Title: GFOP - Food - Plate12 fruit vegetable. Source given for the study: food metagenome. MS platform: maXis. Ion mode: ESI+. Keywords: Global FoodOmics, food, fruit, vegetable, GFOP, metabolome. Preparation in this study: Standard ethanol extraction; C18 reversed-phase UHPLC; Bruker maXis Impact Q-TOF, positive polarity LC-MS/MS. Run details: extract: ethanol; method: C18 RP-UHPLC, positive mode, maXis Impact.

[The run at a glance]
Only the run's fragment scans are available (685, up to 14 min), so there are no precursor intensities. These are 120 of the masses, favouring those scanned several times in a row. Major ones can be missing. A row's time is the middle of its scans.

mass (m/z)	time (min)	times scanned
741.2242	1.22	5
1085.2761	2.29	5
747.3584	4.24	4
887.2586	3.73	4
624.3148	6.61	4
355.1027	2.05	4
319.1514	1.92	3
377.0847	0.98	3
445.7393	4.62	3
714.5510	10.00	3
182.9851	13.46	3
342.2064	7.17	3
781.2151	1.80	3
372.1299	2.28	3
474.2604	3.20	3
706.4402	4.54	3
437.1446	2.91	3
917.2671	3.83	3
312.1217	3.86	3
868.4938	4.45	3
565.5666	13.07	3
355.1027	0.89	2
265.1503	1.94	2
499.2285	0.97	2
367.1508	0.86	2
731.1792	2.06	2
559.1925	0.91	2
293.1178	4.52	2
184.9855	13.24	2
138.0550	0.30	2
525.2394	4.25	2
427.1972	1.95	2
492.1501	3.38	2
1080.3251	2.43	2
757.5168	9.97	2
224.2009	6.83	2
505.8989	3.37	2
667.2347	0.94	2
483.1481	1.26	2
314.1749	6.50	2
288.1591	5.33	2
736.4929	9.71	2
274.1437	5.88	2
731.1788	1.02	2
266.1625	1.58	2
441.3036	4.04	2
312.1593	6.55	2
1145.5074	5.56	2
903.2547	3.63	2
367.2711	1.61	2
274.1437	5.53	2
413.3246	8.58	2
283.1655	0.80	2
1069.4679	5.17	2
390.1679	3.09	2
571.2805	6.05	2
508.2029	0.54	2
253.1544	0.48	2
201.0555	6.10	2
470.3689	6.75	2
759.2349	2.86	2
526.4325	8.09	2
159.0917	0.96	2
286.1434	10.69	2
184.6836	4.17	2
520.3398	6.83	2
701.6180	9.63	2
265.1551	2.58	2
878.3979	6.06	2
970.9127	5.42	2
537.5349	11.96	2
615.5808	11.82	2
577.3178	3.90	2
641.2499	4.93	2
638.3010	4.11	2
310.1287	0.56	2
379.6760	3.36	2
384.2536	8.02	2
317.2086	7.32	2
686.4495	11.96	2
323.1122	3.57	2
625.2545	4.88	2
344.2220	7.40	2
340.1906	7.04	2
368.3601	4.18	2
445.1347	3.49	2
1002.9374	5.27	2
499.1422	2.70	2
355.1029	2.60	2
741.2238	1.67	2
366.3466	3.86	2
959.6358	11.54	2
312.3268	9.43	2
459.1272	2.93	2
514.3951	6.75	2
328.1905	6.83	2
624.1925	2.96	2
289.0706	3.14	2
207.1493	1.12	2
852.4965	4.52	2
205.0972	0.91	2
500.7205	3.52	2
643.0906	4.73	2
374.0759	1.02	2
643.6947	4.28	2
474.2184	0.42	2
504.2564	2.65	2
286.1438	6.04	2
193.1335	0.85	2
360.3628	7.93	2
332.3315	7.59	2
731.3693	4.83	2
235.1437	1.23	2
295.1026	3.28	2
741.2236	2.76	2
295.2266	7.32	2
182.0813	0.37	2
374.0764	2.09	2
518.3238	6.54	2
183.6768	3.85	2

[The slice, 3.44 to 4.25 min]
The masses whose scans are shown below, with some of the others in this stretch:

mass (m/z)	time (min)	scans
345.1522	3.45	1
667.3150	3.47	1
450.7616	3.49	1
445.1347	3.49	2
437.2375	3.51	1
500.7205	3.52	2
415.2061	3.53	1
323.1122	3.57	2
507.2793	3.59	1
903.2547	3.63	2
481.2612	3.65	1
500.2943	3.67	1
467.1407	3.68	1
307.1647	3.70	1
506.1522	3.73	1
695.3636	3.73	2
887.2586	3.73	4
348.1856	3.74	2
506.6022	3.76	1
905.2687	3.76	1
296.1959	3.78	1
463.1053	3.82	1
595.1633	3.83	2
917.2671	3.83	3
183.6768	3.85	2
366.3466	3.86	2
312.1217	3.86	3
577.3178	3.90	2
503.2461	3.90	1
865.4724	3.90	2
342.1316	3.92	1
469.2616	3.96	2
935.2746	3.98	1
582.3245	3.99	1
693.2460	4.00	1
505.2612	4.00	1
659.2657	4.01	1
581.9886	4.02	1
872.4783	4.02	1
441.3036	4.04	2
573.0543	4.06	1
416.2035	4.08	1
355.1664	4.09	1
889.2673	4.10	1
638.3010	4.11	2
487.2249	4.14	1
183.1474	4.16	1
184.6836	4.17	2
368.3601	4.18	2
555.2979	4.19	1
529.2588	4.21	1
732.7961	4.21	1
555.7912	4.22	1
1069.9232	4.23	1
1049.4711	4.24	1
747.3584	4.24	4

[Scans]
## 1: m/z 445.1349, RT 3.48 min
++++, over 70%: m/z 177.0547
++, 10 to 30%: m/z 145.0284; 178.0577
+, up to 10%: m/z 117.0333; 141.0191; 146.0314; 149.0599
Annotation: Ion C19H25O12+, likely [M+H]+ of C19H24O12; structure open. Class: Organooxygen compounds.
Peaks:
145.0284: C9H5O2+
177.0547: C10H9O3+

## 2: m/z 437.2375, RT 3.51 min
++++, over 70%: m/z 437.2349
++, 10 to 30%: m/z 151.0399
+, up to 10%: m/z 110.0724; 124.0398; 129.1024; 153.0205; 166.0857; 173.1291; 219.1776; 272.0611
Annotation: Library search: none. No formula scored well. Fragments with one fitting formula: 129.1024 C6H13N2O+, 124.0398 C6H6NO2+.

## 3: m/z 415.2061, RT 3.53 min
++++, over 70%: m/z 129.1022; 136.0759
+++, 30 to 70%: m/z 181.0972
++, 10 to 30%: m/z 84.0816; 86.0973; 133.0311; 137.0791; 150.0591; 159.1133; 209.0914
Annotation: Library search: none. No formula scored well. Fragments with one fitting formula: 159.1133 C7H15N2O2+, 136.0759 C8H10NO+, 129.1022 C6H13N2O+.

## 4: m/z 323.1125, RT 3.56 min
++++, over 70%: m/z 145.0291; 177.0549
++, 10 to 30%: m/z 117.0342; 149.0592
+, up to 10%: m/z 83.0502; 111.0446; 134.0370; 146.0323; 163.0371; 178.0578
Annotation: Tentatively COc1cc(C=CC(=O)OC2C(C)OC(O)C(O)C2O)ccc1O or a related isomer (C16H20O8, [M+H-H2O]+). Class: Cinnamic acids and derivatives.
Peaks:
117.0342: C8H5O+
145.0291: C9H5O2+
149.0592: C9H9O2+
177.0549: C10H9O3+
Candidates for C16H20O8 [M+H-H2O]+, with the chance of each:
0.31 COc1cc(C=CC(=O)OC2C(C)OC(O)C(O)C2O)ccc1O
0.06 COc1cc(C=CC(=O)OC2C(O)C(C)OC(O)C2O)ccc1O
0.06 COc1cc(C=CC(=O)OC2C(O)OC(C)C(O)C2O)ccc1O
0.57 something else

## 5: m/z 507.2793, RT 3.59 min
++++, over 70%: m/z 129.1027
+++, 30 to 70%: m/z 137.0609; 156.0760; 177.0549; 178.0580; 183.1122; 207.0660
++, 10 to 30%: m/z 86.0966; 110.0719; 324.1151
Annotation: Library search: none. No formula scored well. Fragments with one fitting formula: 129.1027 C6H13N2O+, 86.0966 C5H12N+.

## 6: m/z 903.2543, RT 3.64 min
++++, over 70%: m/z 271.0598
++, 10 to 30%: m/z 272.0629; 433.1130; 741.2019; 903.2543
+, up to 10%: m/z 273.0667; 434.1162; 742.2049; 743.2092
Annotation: Ion C42H47O22+, likely [M]+ of C42H47O22; structure open. Class: Flavonoids.
Peaks:
271.0598: C15H11O5+
433.1130: C21H21O10+
741.2019: C36H37O17+
903.2543: C42H47O22+ (precursor)
Candidates, with the chance of each:
0.05 O=C(C=Cc1ccc(O)cc1)OCC1OC(Oc2cc3c(OC4OC(CO)C(O)C(O)C4O)cc(=O)cc-3oc2-c2ccc(O)cc2)C(OC2OC(CO)C(O)C(O)C2O)C(O)C1O as [M+H]+
0.05 O=C(C=Cc1ccc(O)cc1)OCC1OC(OC2C(Oc3cc4c(OC5OC(CO)C(O)C(O)C5O)cc(O)cc4[o+]c3-c3ccc(O)cc3)OC(CO)C(O)C2O)C(O)C(O)C1O as [M]+
0.90 something else

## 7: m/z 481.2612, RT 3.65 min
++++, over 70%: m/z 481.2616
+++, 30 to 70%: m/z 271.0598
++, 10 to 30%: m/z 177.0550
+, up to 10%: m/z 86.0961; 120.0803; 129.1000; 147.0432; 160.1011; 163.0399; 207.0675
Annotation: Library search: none. No formula scored well. Fragments with one fitting formula: 120.0803 C8H10N+, 86.0961 C5H12N+.

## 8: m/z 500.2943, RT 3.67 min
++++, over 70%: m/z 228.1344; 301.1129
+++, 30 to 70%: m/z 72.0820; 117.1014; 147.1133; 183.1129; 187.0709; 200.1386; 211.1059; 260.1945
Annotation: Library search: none. No formula scored well. Fragments with one fitting formula: 147.1133 C6H15N2O2+.

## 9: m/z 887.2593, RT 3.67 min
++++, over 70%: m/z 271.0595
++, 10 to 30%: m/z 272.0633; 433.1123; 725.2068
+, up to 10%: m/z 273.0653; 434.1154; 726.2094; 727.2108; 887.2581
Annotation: Ion C42H47O21+, likely [M]+ of C42H47O21; structure open.
Peaks:
271.0595: C15H11O5+
433.1123: C21H21O10+
725.2068: C36H37O16+
887.2581: C42H47O21+ (precursor)
Candidates for C42H47O21 [M]+, with the chance of each:
0.46 Pelargonidin 3-(4'''-p-coumarylrutinoside)-5-glucoside, CC1OC(OCC2OC(Oc3cc4c(OC5OC(CO)C(O)C(O)C5O)cc(O)cc4[o+]c3-c3ccc(O)cc3)C(O)C(O)C2O)C(O)C(O)C1OC(=O)C=Cc1ccc(O)cc1
0.54 something else

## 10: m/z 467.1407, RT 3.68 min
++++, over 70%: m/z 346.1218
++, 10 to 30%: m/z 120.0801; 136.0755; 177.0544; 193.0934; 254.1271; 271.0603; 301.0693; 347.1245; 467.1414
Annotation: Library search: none. No formula scored well. Fragments with one fitting formula: 136.0755 C8H10NO+.

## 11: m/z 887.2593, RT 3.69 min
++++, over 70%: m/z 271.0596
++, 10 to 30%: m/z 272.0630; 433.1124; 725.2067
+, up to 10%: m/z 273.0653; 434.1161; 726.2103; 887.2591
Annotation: Ion C42H47O21+, likely [M]+ of C42H47O21; structure open.
Peaks:
271.0596: C15H11O5+
433.1124: C21H21O10+
725.2067: C36H37O16+
887.2591: C42H47O21+ (precursor)
Candidates for C42H47O21 [M]+, with the chance of each:
0.46 Pelargonidin 3-(4'''-p-coumarylrutinoside)-5-glucoside, CC1OC(OCC2OC(Oc3cc4c(OC5OC(CO)C(O)C(O)C5O)cc(O)cc4[o+]c3-c3ccc(O)cc3)C(O)C(O)C2O)C(O)C(O)C1OC(=O)C=Cc1ccc(O)cc1
0.54 something else

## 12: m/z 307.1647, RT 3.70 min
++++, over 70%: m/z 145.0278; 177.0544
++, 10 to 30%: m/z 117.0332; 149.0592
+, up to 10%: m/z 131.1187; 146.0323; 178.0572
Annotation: C16H22N2O4, seen as [M+H]+. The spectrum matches N-(4-acetamidobutyl)-3-(4-hydroxy-3-methoxyphenyl)prop-2-enamide, COc1cc(C=CC(=O)NCCCCNC(C)=O)ccc1O (MSI level 2). Compound class: Phenylpropanoids and polyketides > Cinnamic acids and derivatives.
Peaks:
117.0332: C8H5O+
131.1187: C6H15N2O+
145.0278: C9H5O2+
149.0592: C9H9O2+
177.0544: C10H9O3+ feruloyl acylium

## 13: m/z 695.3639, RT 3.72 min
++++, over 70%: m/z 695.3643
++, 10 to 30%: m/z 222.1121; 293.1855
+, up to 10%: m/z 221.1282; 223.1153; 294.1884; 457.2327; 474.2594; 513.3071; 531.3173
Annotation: Ion C37H51N4O9+, likely [M+H]+ of C37H50N4O9; structure open. Class: Phenols.
Peaks:
221.1282: C12H17N2O2+
222.1121: C12H16NO3+
293.1855: C16H25N2O3+
457.2327: C25H33N2O6+
474.2594: C25H36N3O6+
531.3173: C28H43N4O6+
695.3643: C37H51N4O9+ (precursor)
Candidates for C37H50N4O9 [M+H]+, with the chance of each:
0.19 NCCCN(CCCCN(CCCNC(=O)CCc1ccc(O)c(O)c1)C(=O)CCc1ccc(O)c(O)c1)C(=O)CCc1ccc(O)c(O)c1
0.19 O=C(CCc1ccc(O)c(O)c1)NCCCNCCCCN(CCCNC(=O)CCc1ccc(O)c(O)c1)C(=O)CCc1ccc(O)c(O)c1 (in silico)
0.62 something else

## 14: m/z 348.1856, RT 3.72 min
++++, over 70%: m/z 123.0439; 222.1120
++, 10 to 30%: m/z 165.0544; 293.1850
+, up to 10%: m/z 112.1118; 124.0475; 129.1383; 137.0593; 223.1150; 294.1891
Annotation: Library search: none. No formula scored well. Fragments with one fitting formula: 123.0439 C7H7O2+, 112.1118 C7H14N+.

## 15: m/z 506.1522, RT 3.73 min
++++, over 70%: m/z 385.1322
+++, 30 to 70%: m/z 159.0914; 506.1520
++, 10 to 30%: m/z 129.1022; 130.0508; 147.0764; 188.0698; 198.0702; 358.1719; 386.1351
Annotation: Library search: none. No formula scored well. Fragments with one fitting formula: 159.0914 C10H11N2+, 147.0764 C5H11N2O3+, 129.1022 C6H13N2O+.

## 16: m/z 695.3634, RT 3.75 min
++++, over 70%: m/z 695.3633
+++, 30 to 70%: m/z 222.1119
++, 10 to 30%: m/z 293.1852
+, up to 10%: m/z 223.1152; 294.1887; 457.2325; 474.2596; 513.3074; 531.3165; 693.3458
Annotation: Ion C37H51N4O9+, likely [M+H]+ of C37H50N4O9; structure open. Class: Phenols.
Peaks:
222.1119: C12H16NO3+
293.1852: C16H25N2O3+
457.2325: C25H33N2O6+
474.2596: C25H36N3O6+
531.3165: C28H43N4O6+
695.3633: C37H51N4O9+ (precursor)
Candidates for C37H50N4O9 [M+H]+, with the chance of each:
0.19 NCCCN(CCCCN(CCCNC(=O)CCc1ccc(O)c(O)c1)C(=O)CCc1ccc(O)c(O)c1)C(=O)CCc1ccc(O)c(O)c1
0.19 O=C(CCc1ccc(O)c(O)c1)NCCCNCCCCN(CCCNC(=O)CCc1ccc(O)c(O)c1)C(=O)CCc1ccc(O)c(O)c1 (in silico)
0.62 something else

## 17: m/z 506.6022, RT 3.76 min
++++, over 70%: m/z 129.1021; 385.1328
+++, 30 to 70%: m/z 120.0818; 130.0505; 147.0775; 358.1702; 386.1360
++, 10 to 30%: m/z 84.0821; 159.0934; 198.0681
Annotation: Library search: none. No formula scored well. Fragments with one fitting formula: 130.0505 C5H8NO3+, 129.1021 C6H13N2O+.

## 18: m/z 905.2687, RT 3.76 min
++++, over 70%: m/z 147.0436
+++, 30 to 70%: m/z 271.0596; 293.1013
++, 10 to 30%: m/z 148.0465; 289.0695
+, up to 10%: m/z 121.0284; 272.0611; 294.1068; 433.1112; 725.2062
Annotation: Ion C42H49O22+, likely [M+H]+ of C42H48O22; structure open.
Peaks:
121.0284: C7H5O2+
147.0436: C9H7O2+
271.0596: C15H11O5+
289.0695: C15H13O6+
293.1013: C15H17O6+
433.1112: C21H21O10+
725.2062: C36H37O16+
Candidates for C42H48O22 [M+H]+, with the chance of each:
0.13 CC1OC(OCC2OC(OC3=C(c4ccc(O)c(O)c4)OC4=CC(O)C=C(OC5OC(CO)C(O)C(O)C5O)C4=C3)C(O)C(O)C2O)C(O)C(O)C1OC(=O)C=Cc1ccc(O)cc1 (in silico)
0.87 something else

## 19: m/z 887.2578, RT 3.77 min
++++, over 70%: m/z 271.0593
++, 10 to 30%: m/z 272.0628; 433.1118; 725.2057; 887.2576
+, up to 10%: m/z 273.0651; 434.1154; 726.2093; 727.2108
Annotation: Comes out with scan 18, and the two masses fit one molecule, C42H48O22, as [M+H]+ there and [M+H-H2O]+ here. That would make the ion C42H47O21+.
Peaks:
271.0593: C15H11O5+
433.1118: C21H21O10+
725.2057: C36H37O16+
887.2576: C42H47O21+ (precursor)
Candidates for C42H47O21 [M]+, with the chance of each:
0.46 Pelargonidin 3-(4'''-p-coumarylrutinoside)-5-glucoside, CC1OC(OCC2OC(Oc3cc4c(OC5OC(CO)C(O)C(O)C5O)cc(O)cc4[o+]c3-c3ccc(O)cc3)C(O)C(O)C2O)C(O)C(O)C1OC(=O)C=Cc1ccc(O)cc1
0.54 something else

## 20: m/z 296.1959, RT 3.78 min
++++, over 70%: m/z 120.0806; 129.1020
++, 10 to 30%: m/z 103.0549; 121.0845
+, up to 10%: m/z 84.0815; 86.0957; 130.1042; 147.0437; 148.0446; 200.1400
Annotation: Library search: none. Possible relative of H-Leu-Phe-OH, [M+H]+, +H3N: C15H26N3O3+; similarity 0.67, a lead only. Candidate ion formulas, none certain: C15H26N3O3+ 0.46. Fragments with one fitting formula: 129.1020 C6H13N2O+, 120.0806 C8H10N+, 103.0549 C8H7+.

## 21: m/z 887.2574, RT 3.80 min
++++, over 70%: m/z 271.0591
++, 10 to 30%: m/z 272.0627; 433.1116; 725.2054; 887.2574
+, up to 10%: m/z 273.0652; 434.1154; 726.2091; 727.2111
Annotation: Comes out with scan 18, and together they fit one molecule, C42H48O22, as [M+H]+ there and [M+H-H2O]+ here. So this ion is probably C42H47O21+.
Peaks:
271.0591: C15H11O5+
433.1116: C21H21O10+
725.2054: C36H37O16+
887.2574: C42H47O21+ (precursor)
Candidates for C42H47O21 [M]+, with the chance of each:
0.46 Pelargonidin 3-(4'''-p-coumarylrutinoside)-5-glucoside, CC1OC(OCC2OC(Oc3cc4c(OC5OC(CO)C(O)C(O)C5O)cc(O)cc4[o+]c3-c3ccc(O)cc3)C(O)C(O)C2O)C(O)C(O)C1OC(=O)C=Cc1ccc(O)cc1
0.54 something else

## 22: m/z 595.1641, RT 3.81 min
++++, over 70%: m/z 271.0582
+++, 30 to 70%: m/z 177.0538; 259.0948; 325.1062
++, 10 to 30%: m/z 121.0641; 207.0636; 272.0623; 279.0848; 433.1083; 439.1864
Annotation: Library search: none. No formula scored well. Losses from the precursor: C12H20O10 to 271.0582.

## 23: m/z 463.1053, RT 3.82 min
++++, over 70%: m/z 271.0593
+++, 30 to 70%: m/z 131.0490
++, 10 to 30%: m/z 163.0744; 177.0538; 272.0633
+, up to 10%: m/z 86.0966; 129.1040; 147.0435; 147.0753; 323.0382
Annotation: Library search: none. No formula scored well. Fragments with one fitting formula: 86.0966 C5H12N+.

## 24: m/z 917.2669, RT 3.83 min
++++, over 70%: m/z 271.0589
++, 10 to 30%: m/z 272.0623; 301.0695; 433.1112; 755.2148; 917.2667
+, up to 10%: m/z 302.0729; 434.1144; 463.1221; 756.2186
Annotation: Tentative composition C43H49O22+.

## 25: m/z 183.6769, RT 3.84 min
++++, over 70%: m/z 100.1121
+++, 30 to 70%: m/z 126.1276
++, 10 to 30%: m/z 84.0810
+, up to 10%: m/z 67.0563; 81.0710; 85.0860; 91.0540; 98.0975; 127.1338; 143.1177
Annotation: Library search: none. No formula scored well.

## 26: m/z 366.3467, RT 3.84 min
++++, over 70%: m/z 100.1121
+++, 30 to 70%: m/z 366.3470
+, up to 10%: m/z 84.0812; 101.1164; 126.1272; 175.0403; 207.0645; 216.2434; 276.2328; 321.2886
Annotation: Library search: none. No formula scored well. Fragments with one fitting formula: 126.1272 C8H16N+, 100.1121 C6H14N+.

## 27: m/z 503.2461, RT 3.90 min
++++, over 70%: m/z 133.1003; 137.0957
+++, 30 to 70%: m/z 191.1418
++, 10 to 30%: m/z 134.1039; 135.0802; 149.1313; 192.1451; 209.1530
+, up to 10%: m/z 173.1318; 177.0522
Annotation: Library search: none. No formula scored well. Fragments with one fitting formula: 173.1318 C13H17+, 135.0802 C9H11O+.

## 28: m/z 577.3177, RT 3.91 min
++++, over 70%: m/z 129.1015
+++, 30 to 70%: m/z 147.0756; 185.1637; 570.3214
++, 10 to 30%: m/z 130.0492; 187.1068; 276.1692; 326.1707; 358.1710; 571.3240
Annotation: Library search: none. No formula scored well.

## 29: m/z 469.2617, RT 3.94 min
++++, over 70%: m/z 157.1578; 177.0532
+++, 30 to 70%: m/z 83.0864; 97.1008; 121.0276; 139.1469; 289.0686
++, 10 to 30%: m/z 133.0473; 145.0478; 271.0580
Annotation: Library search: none. No formula scored well. Fragments with one fitting formula: 97.1008 C7H13+.

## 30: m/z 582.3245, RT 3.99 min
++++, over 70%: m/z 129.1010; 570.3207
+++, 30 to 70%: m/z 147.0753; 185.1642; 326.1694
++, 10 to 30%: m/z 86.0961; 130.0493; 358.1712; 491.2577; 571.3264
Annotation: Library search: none. No formula scored well. Fragments with one fitting formula: 130.0493 C5H8NO3+, 86.0961 C5H12N+.

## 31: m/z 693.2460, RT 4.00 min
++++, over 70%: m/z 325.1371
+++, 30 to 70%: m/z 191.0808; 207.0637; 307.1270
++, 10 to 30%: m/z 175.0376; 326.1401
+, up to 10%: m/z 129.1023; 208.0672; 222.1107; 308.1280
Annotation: Tentative composition C32H41N2O15+.
Peaks:
129.1023: C6H13N2O+
191.0808: C10H11N2O2+

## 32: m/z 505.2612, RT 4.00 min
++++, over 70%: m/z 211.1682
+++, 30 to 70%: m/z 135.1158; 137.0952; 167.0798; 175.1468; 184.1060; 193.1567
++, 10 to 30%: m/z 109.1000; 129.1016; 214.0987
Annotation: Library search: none. No formula scored well.

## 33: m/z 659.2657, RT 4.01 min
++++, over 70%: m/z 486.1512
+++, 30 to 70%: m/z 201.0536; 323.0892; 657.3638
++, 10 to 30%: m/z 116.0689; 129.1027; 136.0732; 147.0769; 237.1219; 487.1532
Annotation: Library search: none. No formula scored well. Fragments with one fitting formula: 147.0769 C5H11N2O3+, 129.1027 C6H13N2O+.

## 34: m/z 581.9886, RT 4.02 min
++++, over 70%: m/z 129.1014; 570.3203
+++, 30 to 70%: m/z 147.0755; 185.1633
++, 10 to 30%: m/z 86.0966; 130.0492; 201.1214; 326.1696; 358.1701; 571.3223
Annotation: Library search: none. No formula scored well. Fragments with one fitting formula: 86.0966 C5H12N+.

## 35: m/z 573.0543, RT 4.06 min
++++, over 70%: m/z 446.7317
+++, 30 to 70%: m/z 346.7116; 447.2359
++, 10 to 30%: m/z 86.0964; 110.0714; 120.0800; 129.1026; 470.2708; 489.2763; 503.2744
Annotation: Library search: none. No formula scored well. Fragments with one fitting formula: 129.1026 C6H13N2O+, 110.0714 C5H8N3+, 86.0964 C5H12N+.

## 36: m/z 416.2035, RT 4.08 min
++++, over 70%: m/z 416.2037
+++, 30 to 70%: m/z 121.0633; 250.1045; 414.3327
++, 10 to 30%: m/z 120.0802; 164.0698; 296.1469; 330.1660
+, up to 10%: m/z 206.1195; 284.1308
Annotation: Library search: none. No formula scored well. Fragments with one fitting formula: 120.0802 C8H10N+.

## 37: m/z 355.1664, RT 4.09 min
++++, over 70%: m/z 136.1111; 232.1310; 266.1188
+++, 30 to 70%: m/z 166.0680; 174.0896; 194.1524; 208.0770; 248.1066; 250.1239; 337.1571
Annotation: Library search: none. No formula scored well.

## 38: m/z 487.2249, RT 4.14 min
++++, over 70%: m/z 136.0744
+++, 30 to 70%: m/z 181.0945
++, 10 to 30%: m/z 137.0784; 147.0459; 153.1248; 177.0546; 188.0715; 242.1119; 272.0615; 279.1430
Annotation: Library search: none. No formula scored well.

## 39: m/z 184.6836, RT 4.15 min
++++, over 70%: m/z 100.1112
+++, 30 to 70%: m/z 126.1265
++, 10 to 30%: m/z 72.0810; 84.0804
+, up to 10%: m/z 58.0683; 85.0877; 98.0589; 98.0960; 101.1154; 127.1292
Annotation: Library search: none. No formula scored well.

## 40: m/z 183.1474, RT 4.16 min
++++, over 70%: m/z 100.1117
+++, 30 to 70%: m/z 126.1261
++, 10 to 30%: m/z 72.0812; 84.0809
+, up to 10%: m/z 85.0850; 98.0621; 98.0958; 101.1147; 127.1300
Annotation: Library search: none. No formula scored well. Fragments with one fitting formula: 100.1117 C6H14N+, 98.0958 C6H12N+, 84.0809 C5H10N+, 72.0812 C4H10N+.

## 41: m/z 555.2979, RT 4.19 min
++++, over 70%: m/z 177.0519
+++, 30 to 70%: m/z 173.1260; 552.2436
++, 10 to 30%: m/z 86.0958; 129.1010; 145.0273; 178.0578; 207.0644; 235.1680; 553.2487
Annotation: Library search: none. No formula scored well. Fragments with one fitting formula: 86.0958 C5H12N+.

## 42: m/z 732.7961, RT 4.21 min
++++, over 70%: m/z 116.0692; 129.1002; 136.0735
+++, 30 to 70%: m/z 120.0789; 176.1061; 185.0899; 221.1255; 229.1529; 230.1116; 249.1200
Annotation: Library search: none. No formula scored well.

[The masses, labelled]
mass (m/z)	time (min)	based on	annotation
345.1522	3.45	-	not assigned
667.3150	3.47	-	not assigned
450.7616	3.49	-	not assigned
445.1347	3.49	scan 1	probably C19H24O12 [M+H]+
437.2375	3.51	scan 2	not assigned
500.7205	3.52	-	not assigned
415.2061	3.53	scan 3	not assigned
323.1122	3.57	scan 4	tentatively COc1cc(C=CC(=O)OC2C(C)OC(O)C(O)C2O)ccc1O or an isomer, C16H20O8 [M+H-H2O]+
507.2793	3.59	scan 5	not assigned
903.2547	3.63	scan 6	probably C42H47O22 [M]+
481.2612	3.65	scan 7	not assigned
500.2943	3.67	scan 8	not assigned
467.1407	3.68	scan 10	not assigned
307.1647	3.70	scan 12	putatively N-(4-acetamidobutyl)-3-(4-hydroxy-3-methoxyphenyl)prop-2-enamide, C16H22N2O4 [M+H]+
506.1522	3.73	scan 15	not assigned
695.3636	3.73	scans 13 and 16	probably C37H50N4O9 [M+H]+
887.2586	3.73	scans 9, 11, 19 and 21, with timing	probably [M+H-H2O]+ of the molecule that gives 905.2687 (C42H48O22)
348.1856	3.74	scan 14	not assigned
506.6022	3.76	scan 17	not assigned
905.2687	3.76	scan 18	probably C42H48O22 [M+H]+
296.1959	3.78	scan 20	not assigned
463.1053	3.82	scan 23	not assigned
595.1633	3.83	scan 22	not assigned
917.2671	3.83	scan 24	tentatively C43H49O22+
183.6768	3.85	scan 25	not assigned
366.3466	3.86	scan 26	not assigned
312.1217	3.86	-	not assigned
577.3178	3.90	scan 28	not assigned
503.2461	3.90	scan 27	not assigned
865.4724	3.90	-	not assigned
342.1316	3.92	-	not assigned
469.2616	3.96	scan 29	not assigned
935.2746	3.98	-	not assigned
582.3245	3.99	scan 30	not assigned
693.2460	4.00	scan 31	tentatively C32H41N2O15+
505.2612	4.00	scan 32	not assigned
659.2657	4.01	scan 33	not assigned
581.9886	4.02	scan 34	not assigned
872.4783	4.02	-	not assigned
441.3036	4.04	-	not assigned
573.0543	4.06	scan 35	not assigned
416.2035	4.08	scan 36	not assigned
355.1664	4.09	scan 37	not assigned
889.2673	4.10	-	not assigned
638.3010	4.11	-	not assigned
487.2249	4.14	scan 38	not assigned
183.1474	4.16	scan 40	not assigned
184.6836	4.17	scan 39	not assigned
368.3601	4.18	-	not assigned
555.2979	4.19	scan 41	not assigned
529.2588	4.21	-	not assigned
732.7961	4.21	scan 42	not assigned
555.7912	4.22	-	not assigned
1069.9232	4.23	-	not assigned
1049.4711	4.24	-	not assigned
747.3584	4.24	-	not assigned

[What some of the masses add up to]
- At 3.76 min, 2 masses probably come from one molecule, C42H48O22: 905.2687 [M+H]+ and 887.2586 [M+H-H2O]+.